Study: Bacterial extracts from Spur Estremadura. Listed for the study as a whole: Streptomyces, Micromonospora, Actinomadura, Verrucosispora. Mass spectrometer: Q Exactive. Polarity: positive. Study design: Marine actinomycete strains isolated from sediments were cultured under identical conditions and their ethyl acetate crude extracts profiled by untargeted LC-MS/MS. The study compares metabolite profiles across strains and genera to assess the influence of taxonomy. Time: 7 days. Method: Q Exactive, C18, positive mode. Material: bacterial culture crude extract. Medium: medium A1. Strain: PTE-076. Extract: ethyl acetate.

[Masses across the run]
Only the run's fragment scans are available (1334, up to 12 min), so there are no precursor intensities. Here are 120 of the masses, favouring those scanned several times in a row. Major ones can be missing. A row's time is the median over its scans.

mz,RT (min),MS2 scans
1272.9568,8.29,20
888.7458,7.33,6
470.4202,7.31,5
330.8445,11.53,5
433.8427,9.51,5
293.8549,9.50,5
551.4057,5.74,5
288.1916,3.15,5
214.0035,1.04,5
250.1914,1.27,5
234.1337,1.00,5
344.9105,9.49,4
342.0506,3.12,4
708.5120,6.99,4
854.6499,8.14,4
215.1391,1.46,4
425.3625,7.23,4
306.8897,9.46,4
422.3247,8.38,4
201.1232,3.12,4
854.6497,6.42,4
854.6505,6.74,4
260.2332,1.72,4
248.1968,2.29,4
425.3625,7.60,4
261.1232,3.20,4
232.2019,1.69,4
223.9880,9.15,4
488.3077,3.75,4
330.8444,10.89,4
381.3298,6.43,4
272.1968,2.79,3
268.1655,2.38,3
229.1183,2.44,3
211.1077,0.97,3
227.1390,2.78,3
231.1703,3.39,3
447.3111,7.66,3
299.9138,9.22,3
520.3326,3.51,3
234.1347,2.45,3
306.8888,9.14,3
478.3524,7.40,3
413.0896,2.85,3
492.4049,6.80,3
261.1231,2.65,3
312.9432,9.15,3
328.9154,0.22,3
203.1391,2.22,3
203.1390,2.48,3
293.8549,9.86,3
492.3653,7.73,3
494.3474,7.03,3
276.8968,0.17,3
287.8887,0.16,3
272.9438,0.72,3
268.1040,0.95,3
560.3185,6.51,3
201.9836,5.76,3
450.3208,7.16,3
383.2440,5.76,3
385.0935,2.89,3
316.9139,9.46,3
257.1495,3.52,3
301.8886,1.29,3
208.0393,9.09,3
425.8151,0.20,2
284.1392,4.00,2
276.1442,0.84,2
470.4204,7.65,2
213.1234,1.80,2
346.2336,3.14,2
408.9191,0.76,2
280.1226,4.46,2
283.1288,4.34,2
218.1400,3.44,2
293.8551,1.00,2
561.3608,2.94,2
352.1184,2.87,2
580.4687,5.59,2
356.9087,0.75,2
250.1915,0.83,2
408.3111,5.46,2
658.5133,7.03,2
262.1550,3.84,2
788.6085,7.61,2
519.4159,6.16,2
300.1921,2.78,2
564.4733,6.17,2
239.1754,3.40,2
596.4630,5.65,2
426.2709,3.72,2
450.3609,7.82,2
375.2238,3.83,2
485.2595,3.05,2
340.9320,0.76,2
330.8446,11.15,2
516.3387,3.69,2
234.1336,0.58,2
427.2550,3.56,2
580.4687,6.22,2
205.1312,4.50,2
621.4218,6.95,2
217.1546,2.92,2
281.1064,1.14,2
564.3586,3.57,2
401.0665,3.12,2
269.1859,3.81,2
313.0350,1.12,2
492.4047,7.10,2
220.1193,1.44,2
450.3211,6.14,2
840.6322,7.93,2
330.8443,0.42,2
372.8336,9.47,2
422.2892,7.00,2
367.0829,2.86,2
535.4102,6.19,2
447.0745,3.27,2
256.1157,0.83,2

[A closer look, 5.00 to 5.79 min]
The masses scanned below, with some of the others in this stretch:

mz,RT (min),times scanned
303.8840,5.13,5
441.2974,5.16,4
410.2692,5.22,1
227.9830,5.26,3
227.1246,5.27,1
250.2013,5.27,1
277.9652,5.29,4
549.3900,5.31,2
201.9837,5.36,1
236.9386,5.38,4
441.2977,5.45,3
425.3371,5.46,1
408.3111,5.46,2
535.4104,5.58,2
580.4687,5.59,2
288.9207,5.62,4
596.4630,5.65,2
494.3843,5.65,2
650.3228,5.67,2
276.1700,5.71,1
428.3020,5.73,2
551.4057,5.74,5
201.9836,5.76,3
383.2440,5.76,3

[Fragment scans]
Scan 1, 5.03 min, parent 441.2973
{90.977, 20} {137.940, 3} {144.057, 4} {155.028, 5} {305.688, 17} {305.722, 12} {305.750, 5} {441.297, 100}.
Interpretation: Ion formula probably C26H42NaO4+. This scan alone may not settle the call.

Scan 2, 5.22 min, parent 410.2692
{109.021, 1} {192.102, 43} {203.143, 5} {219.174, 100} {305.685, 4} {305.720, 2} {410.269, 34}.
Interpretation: Ion formula probably C26H36NO3+.
Peaks: 410.269: C26H36NO3+ precursor; 219.174: C15H23O+; 203.143: C14H19O+; 192.102: C11H14NO2+

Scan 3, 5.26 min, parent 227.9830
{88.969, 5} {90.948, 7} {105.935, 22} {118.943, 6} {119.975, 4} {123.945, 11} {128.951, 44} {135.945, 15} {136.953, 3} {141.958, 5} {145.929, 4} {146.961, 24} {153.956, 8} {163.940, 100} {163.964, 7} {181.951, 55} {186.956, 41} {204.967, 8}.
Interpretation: Likely inorganic or metal-containing ion.

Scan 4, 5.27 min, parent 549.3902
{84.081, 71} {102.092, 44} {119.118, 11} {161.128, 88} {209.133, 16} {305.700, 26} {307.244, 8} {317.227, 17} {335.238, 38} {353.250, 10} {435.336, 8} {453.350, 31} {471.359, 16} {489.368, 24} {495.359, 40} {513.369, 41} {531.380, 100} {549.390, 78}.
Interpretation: Likely formula C31H52N2O6 ([M+H]+, ion C31H53N2O6+). Class: Steroids and steroid derivatives.
Peaks: 549.390: C31H53N2O6+ precursor; 531.380: C31H51N2O5+ (loss of H2O); 513.369: C31H49N2O4+ (loss of 2 H2O); 495.359: C31H47N2O3+ (loss of 3 H2O); 489.368: C29H49N2O4+ (loss of C2H4O2); 471.359: C29H47N2O3+ (loss of C2H6O3); 435.336: C29H43N2O+; 209.133: C16H17+; 161.128: C7H17N2O2+; 119.118: C5H15N2O+; 102.092: C5H12NO+; 84.081: C5H10N+
Ranked candidates for C31H52N2O6 [M+H]+: CC(=O)N(O)CCCCCNC(=O)CCC(C)C1CCC2C3C(=O)CC4CC(O)CCC4(C)C3CC(O)C12C (in silico), p=0.21; none of these, p=0.79

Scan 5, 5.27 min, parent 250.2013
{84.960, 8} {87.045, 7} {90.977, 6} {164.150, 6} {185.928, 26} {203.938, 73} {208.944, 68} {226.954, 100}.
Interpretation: Likely inorganic or metal-containing ion.

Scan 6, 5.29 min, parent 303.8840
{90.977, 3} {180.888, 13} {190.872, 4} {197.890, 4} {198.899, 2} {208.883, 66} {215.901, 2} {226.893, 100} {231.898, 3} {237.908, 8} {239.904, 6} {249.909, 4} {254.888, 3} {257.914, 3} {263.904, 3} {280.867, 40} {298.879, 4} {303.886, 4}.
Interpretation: Likely inorganic or metal-containing ion.

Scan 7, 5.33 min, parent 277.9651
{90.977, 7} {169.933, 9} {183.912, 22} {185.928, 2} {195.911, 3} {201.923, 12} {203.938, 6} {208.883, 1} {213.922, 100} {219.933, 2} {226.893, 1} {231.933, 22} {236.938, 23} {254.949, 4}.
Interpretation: Likely inorganic or metal-containing ion.

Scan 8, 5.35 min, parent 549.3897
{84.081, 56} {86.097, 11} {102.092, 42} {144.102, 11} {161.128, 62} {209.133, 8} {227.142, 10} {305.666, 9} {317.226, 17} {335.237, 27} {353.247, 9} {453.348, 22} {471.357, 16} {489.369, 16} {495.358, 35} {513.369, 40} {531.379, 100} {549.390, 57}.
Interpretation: Likely formula C31H52N2O6 ([M+H]+, ion C31H53N2O6+). Class: Steroids and steroid derivatives.
Peaks: 549.390: C31H53N2O6+ precursor; 531.379: C31H51N2O5+ (loss of H2O); 513.369: C31H49N2O4+ (loss of 2 H2O); 495.358: C31H47N2O3+ (loss of 3 H2O); 489.369: C29H49N2O4+ (loss of C2H4O2); 471.357: C29H47N2O3+ (loss of C2H6O3); 453.348: C29H45N2O2+; 227.142: C16H19O+; 209.133: C16H17+; 161.128: C7H17N2O2+; 144.102: C7H14NO2+; 102.092: C5H12NO+; 86.097: C5H12N+; 84.081: C5H10N+
Ranked candidates for C31H52N2O6 [M+H]+: CC(=O)N(O)CCCCCNC(=O)CCC(C)C1CCC2C3C(=O)CC4CC(O)CCC4(C)C3CC(O)C12C (in silico), p=0.21; none of these, p=0.79

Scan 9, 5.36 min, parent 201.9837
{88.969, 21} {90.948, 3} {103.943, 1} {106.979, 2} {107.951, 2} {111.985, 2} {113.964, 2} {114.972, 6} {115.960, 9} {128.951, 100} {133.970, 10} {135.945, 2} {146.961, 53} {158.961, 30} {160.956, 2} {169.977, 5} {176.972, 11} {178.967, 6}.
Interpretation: Likely inorganic or metal-containing ion.

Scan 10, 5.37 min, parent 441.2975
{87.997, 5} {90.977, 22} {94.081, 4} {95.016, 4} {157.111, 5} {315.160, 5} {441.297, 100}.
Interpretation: Ion formula probably C26H42NaO4+. This scan alone may not settle the call.

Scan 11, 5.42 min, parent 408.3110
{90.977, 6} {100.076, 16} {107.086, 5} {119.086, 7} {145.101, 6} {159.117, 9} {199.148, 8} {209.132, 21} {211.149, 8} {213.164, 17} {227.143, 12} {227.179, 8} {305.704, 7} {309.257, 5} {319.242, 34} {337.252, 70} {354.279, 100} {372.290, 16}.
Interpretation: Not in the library, but it fragments like a known compound (CC(CCC(=O)OCCN)C1CCC2C3C(O)CC4CC(O)CCC4(C)C3CC(O)C12C) offset by -44.0262 = -C2H4O. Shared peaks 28, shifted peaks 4. Formula C24H41NO4, [M+H]+. The formula is firmer than the structure.
Peaks: 372.290: C24H38NO2+ (loss of 2 H2O); 354.279: C24H36NO+ (loss of 3 H2O); 337.252: C24H33O+; 319.242: C24H31+; 213.164: C16H21+; 211.149: C16H19+; 209.132: C16H17+; 199.148: C15H19+; 159.117: C12H15+; 119.086: C9H11+; 107.086: C8H11+; 100.076: C5H10NO+

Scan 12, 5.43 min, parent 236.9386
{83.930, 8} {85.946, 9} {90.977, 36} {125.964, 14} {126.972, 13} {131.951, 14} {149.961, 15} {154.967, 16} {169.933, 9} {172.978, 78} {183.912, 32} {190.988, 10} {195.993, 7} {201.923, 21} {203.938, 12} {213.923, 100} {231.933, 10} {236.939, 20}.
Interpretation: Likely inorganic or metal-containing ion.

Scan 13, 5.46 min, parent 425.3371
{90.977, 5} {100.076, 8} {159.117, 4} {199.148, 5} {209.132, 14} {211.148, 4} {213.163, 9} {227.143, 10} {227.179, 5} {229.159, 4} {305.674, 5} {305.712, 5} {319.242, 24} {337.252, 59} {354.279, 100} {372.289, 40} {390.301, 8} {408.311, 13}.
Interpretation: Comes out with scan 11, and together they fit one molecule, C24H41NO4, as [M+H]+ there and [M+NH4]+ here. Tentatively CC(CCC(N)=O)C1CCC2C3C(O)CC4CC(O)CCC4(C)C3CC(O)C12C (C24H41NO4, [M+NH4]+).
Peaks: 408.311: C24H42NO4+ (loss of NH3); 390.301: C24H40NO3+ (loss of H2O + NH3); 372.289: C24H38NO2+ (loss of 2 H2O + NH3); 354.279: C24H36NO+; 227.179: C17H23+; 227.143: C16H19O+; 213.163: C16H21+; 211.148: C16H19+; 209.132: C16H17+; 199.148: C15H19+; 100.076: C5H10NO+
Ranked candidates for C24H41NO4 [M+NH4]+: CC(CCC(N)=O)C1CCC2C3C(O)CC4CC(O)CCC4(C)C3CC(O)C12C, p=0.57; none of these, p=0.43

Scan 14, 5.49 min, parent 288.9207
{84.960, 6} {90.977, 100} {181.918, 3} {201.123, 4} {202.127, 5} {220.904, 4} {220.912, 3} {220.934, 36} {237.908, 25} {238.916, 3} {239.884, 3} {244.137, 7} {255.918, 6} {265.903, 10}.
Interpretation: Likely inorganic or metal-containing ion.

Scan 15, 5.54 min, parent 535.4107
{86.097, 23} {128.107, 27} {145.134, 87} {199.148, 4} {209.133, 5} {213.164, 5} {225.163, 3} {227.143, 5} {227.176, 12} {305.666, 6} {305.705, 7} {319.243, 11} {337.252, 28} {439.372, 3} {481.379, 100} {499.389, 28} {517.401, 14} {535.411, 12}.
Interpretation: Ion formula C31H55N2O5+; adduct and structure open. Class: Steroids and steroid derivatives.
Peaks: 535.411: C31H55N2O5+ precursor; 517.401: C31H53N2O4+ (loss of H2O); 499.389: C31H51N2O3+ (loss of 2 H2O); 481.379: C31H49N2O2+ (loss of 3 H2O); 227.176: C12H23N2O2+; 227.143: C16H19O+; 213.164: C16H21+; 209.133: C16H17+; 145.134: C7H17N2O+; 128.107: C7H14NO+; 86.097: C5H12N+

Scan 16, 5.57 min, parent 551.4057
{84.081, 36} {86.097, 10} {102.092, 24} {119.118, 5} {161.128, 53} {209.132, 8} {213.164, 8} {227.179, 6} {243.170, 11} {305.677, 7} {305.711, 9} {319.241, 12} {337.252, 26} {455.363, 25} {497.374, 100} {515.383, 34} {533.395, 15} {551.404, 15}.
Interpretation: Ion formula C31H55N2O6+; adduct and structure open. Class: Steroids and steroid derivatives.
Peaks: 551.404: C31H55N2O6+ precursor; 533.395: C31H53N2O5+ (loss of H2O); 515.383: C31H51N2O4+ (loss of 2 H2O); 497.374: C31H49N2O3+ (loss of 3 H2O); 455.363: C29H47N2O2+; 243.170: C12H23N2O3+; 227.179: C17H23+; 213.164: C16H21+; 209.132: C16H17+; 161.128: C7H17N2O2+; 119.118: C5H15N2O+; 102.092: C5H12NO+; 86.097: C5H12N+; 84.081: C5H10N+

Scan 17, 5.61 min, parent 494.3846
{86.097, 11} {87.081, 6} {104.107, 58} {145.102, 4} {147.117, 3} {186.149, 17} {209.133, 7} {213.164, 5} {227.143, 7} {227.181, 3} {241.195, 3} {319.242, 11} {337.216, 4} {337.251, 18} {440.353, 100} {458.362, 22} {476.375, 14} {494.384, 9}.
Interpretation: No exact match. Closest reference: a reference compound, CC(CCC(=O)OC1CCNCC1)C1CCC2C3C(O)CC4CC(O)CCC4(C)C3CC(O)C12C ([M+H]+ 492.3684), shifted by +2.0157 (+H2). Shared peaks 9, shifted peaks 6. That gives C29H51NO5 ([M+H]+). Suggests two more hydrogens (a reduced form). The formula is firmer than the structure.
Peaks: 494.384: C29H52NO5+ precursor; 476.375: C29H50NO4+ (loss of H2O); 458.362: C29H48NO3+ (loss of 2 H2O); 440.353: C29H46NO2+ (loss of 3 H2O); 241.195: C18H25+; 227.143: C16H19O+; 213.164: C16H21+; 209.133: C16H17+; 186.149: C10H20NO2+; 147.117: C11H15+; 145.102: C11H13+; 104.107: C5H14NO+; 87.081: C5H11O+; 86.097: C5H12N+

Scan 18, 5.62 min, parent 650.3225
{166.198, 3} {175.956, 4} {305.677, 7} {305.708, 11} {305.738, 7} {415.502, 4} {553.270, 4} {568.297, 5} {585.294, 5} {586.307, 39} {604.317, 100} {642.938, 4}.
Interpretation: Losses from the precursor: CH2O2 to 604.317, CH2O2 + H2O to 586.307. Formula candidates: C39H44N3O6+ 0.35. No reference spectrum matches.

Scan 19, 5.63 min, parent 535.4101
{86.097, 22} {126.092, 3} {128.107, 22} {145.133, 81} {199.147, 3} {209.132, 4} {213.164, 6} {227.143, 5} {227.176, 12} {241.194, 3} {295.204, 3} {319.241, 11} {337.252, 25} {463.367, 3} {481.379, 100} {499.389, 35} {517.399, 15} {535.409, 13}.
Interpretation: Ion formula C31H55N2O5+; adduct and structure open. Class: Steroids and steroid derivatives.
Peaks: 535.409: C31H55N2O5+ precursor; 517.399: C31H53N2O4+ (loss of H2O); 499.389: C31H51N2O3+ (loss of 2 H2O); 481.379: C31H49N2O2+ (loss of 3 H2O); 227.176: C12H23N2O2+; 227.143: C16H19O+; 213.164: C16H21+; 209.132: C16H17+; 145.133: C7H17N2O+; 128.107: C7H14NO+; 86.097: C5H12N+

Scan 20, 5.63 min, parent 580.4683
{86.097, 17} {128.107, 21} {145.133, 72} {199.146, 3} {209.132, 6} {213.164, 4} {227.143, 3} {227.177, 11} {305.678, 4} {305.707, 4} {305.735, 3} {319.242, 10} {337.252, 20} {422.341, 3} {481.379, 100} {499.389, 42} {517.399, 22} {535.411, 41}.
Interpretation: Likely formula C33H58N2O5 ([M+NH4]+, ion C33H62N3O5+). Class: Steroids and steroid derivatives.
Peaks: 535.411: C31H55N2O5+ (loss of C2H7N); 517.399: C31H53N2O4+; 499.389: C31H51N2O3+; 481.379: C31H49N2O2+; 319.242: C24H31+; 209.132: C16H17+; 145.133: C7H17N2O+; 128.107: C7H14NO+; 86.097: C5H12N+
Ranked candidates for C33H58N2O5 [M+NH4]+: CCCC(=O)NCCCCCNC(=O)CCC(C)C1CCC2C3C(O)CC4CC(O)CCC4(C)C3CC(O)C12C (in silico), p=0.15; none of these, p=0.85

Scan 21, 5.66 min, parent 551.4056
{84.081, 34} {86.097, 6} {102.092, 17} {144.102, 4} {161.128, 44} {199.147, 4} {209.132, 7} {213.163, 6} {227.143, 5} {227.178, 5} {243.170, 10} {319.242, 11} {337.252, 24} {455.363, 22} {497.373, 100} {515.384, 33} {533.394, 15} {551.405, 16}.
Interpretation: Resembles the [M+H]+ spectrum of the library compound (CC(CCC(=O)OCC(C)(C)N)C1CCC2C3C(O)CC4CC(O)CCC4(C)C3CC(O)C12C, m/z 480.3684); the precursor differs by +C3H5NO. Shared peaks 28, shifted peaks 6. Ion C31H55N2O6+, neutral C31H54N2O6. The formula is firmer than the structure.
Peaks: 551.405: C31H55N2O6+ precursor; 533.394: C31H53N2O5+ (loss of H2O); 515.384: C31H51N2O4+ (loss of 2 H2O); 497.373: C31H49N2O3+ (loss of 3 H2O); 243.170: C12H23N2O3+; 227.143: C16H19O+; 213.163: C16H21+; 209.132: C16H17+; 199.147: C15H19+; 161.128: C7H17N2O2+

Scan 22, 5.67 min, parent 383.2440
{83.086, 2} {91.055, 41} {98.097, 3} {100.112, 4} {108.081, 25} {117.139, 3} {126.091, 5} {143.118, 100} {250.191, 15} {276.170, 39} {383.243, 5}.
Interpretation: [M+H]+ of C22H30N4O2, probably 1-benzyl-3-[6-(benzylcarbamoylamino)hexyl]urea, O=C(NCCCCCCNC(=O)NCc1ccccc1)NCc1ccccc1. Class: Benzene and substituted derivatives.
Peaks: 383.243: C22H31N4O2+ precursor; 276.170: C15H22N3O2+ (piece *C(=O)NCCCCCCNC(=O)NCc1ccccc1); 250.191: C14H24N3O+ (piece *NCCCCCCNC(=O)NCc1ccccc1); 143.118: C7H15N2O+; 126.091: C7H12NO+; 108.081: C7H10N+ (piece *NCc1ccccc1); 91.055: C7H7+ benzyl/tropylium
Ranked candidates for C22H30N4O2 [M+H]+: 1-benzyl-3-[6-(benzylcarbamoylamino)hexyl]urea, O=C(NCCCCCCNC(=O)NCc1ccccc1)NCc1ccccc1, p=0.74; none of these, p=0.26

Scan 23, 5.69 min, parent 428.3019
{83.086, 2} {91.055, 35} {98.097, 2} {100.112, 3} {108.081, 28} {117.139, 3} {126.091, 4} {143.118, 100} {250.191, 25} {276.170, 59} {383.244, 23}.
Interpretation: Losses from the precursor: C2H7N to 383.244. Formula candidates: C24H38N5O2+ 0.74. If right, neutral C24H37N5O2, [M+H]+. If C24H38N5O2+: fragments: 383.244 C22H31N4O2+, 276.170 C15H22N3O2+, 250.191 C14H24N3O+, 143.118 C7H15N2O+, 108.081 C7H10N+, 91.055 C7H7+. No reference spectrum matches.

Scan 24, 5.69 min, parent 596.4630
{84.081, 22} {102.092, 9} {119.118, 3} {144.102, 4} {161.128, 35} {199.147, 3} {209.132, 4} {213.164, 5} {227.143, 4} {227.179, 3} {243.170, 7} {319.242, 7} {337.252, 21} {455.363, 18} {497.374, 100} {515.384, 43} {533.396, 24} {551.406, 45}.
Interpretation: Likely formula C33H58N2O6 ([M+NH4]+, ion C33H62N3O6+). Class: Steroids and steroid derivatives.
Peaks: 551.406: C31H55N2O6+ (loss of C2H7N); 533.396: C31H53N2O5+; 515.384: C31H51N2O4+; 497.374: C31H49N2O3+; 319.242: C24H31+; 243.170: C12H23N2O3+; 213.164: C16H21+; 209.132: C16H17+; 161.128: C7H17N2O2+; 102.092: C5H12NO+; 84.081: C5H10N+

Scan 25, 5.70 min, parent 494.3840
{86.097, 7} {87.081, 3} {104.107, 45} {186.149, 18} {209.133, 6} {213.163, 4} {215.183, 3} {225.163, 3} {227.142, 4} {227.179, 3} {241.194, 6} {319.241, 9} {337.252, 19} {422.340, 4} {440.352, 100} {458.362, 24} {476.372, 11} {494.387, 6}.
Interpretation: Level 3: related to the [M+H]+ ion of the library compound, CC(CCC(=O)OC1CCNCC1)C1CCC2C3C(O)CC4CC(O)CCC4(C)C3CC(O)C12C, with +H2 (+2.0157 Da). 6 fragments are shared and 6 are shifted. Formula C29H51NO5, [M+H]+. Reads as two more hydrogens (a reduced form). The link is tentative.
Peaks: 494.387: C29H52NO5+ precursor; 458.362: C29H48NO3+ (loss of 2 H2O); 440.352: C29H46NO2+ (loss of 3 H2O); 227.179: C17H23+; 227.142: C16H19O+; 213.163: C16H21+; 209.133: C16H17+; 186.149: C10H20NO2+; 104.107: C5H14NO+; 87.081: C5H11O+; 86.097: C5H12N+

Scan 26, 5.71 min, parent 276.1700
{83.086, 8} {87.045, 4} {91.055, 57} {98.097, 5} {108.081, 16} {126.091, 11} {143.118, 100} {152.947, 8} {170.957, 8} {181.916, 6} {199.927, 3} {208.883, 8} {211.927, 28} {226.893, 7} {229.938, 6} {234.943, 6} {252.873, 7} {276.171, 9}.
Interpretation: Low-mass fragments fit 143.118 C7H15N2O+, 126.091 C7H12NO+, 108.081 C7H10N+, 98.097 C6H12N+, 91.055 C7H7+, 83.086 C6H11+. Possible markers: 91.055 (benzyl or tropylium). Formula candidates: C15H22N3O2+ 0.13. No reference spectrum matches.

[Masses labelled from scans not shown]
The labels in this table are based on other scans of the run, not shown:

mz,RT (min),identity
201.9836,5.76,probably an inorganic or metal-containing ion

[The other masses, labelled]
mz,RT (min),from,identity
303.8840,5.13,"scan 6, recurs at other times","probably an inorganic or metal-containing ion (perhaps background, or a peak's tail)"
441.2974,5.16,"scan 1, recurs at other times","tentatively C26H42NaO4+ (perhaps background, or a peak's tail)"
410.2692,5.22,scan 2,tentatively C26H36NO3+
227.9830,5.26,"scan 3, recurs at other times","probably an inorganic or metal-containing ion (perhaps background, or a peak's tail)"
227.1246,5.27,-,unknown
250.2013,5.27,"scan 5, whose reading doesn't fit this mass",unknown
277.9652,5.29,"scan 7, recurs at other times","probably an inorganic or metal-containing ion (perhaps background, or a peak's tail)"
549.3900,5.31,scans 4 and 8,probably C31H52N2O6 [M+H]+
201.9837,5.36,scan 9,probably an inorganic or metal-containing ion
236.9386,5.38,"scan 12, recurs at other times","probably an inorganic or metal-containing ion (perhaps background, or a peak's tail)"
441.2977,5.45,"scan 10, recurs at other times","tentatively C26H42NaO4+ (perhaps background, or a peak's tail)"
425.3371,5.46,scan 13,"tentatively CC(CCC(N)=O)C1CCC2C3C(O)CC4CC(O)CCC4(C)C3CC(O)C12C, C24H41NO4 [M+NH4]+"
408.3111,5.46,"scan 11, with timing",probably [M+H]+ of the molecule that gives 425.3371 (C24H41NO4)
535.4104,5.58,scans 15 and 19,C31H55N2O5+
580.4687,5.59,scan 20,probably C33H58N2O5 [M+NH4]+
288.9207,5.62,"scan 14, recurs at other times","probably an inorganic or metal-containing ion (perhaps background, or a peak's tail)"
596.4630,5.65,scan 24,probably C33H58N2O6 [M+NH4]+
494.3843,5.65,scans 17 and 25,probably C29H51NO5 [M+H]+
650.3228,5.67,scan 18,unknown
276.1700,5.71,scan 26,unknown
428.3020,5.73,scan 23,unknown
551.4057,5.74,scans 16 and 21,probably C31H54N2O6 [M+H]+
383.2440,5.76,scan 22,"likely 1-benzyl-3-[6-(benzylcarbamoylamino)hexyl]urea, C22H30N4O2 [M+H]+, usually a lab contaminant"

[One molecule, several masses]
- At 5.46 min, 2 masses probably come from one molecule, tentatively CC(CCC(N)=O)C1CCC2C3C(O)CC4CC(O)CCC4(C)C3CC(O)C12C (C24H41NO4): 425.3371 [M+NH4]+ and 408.3111 [M+H]+.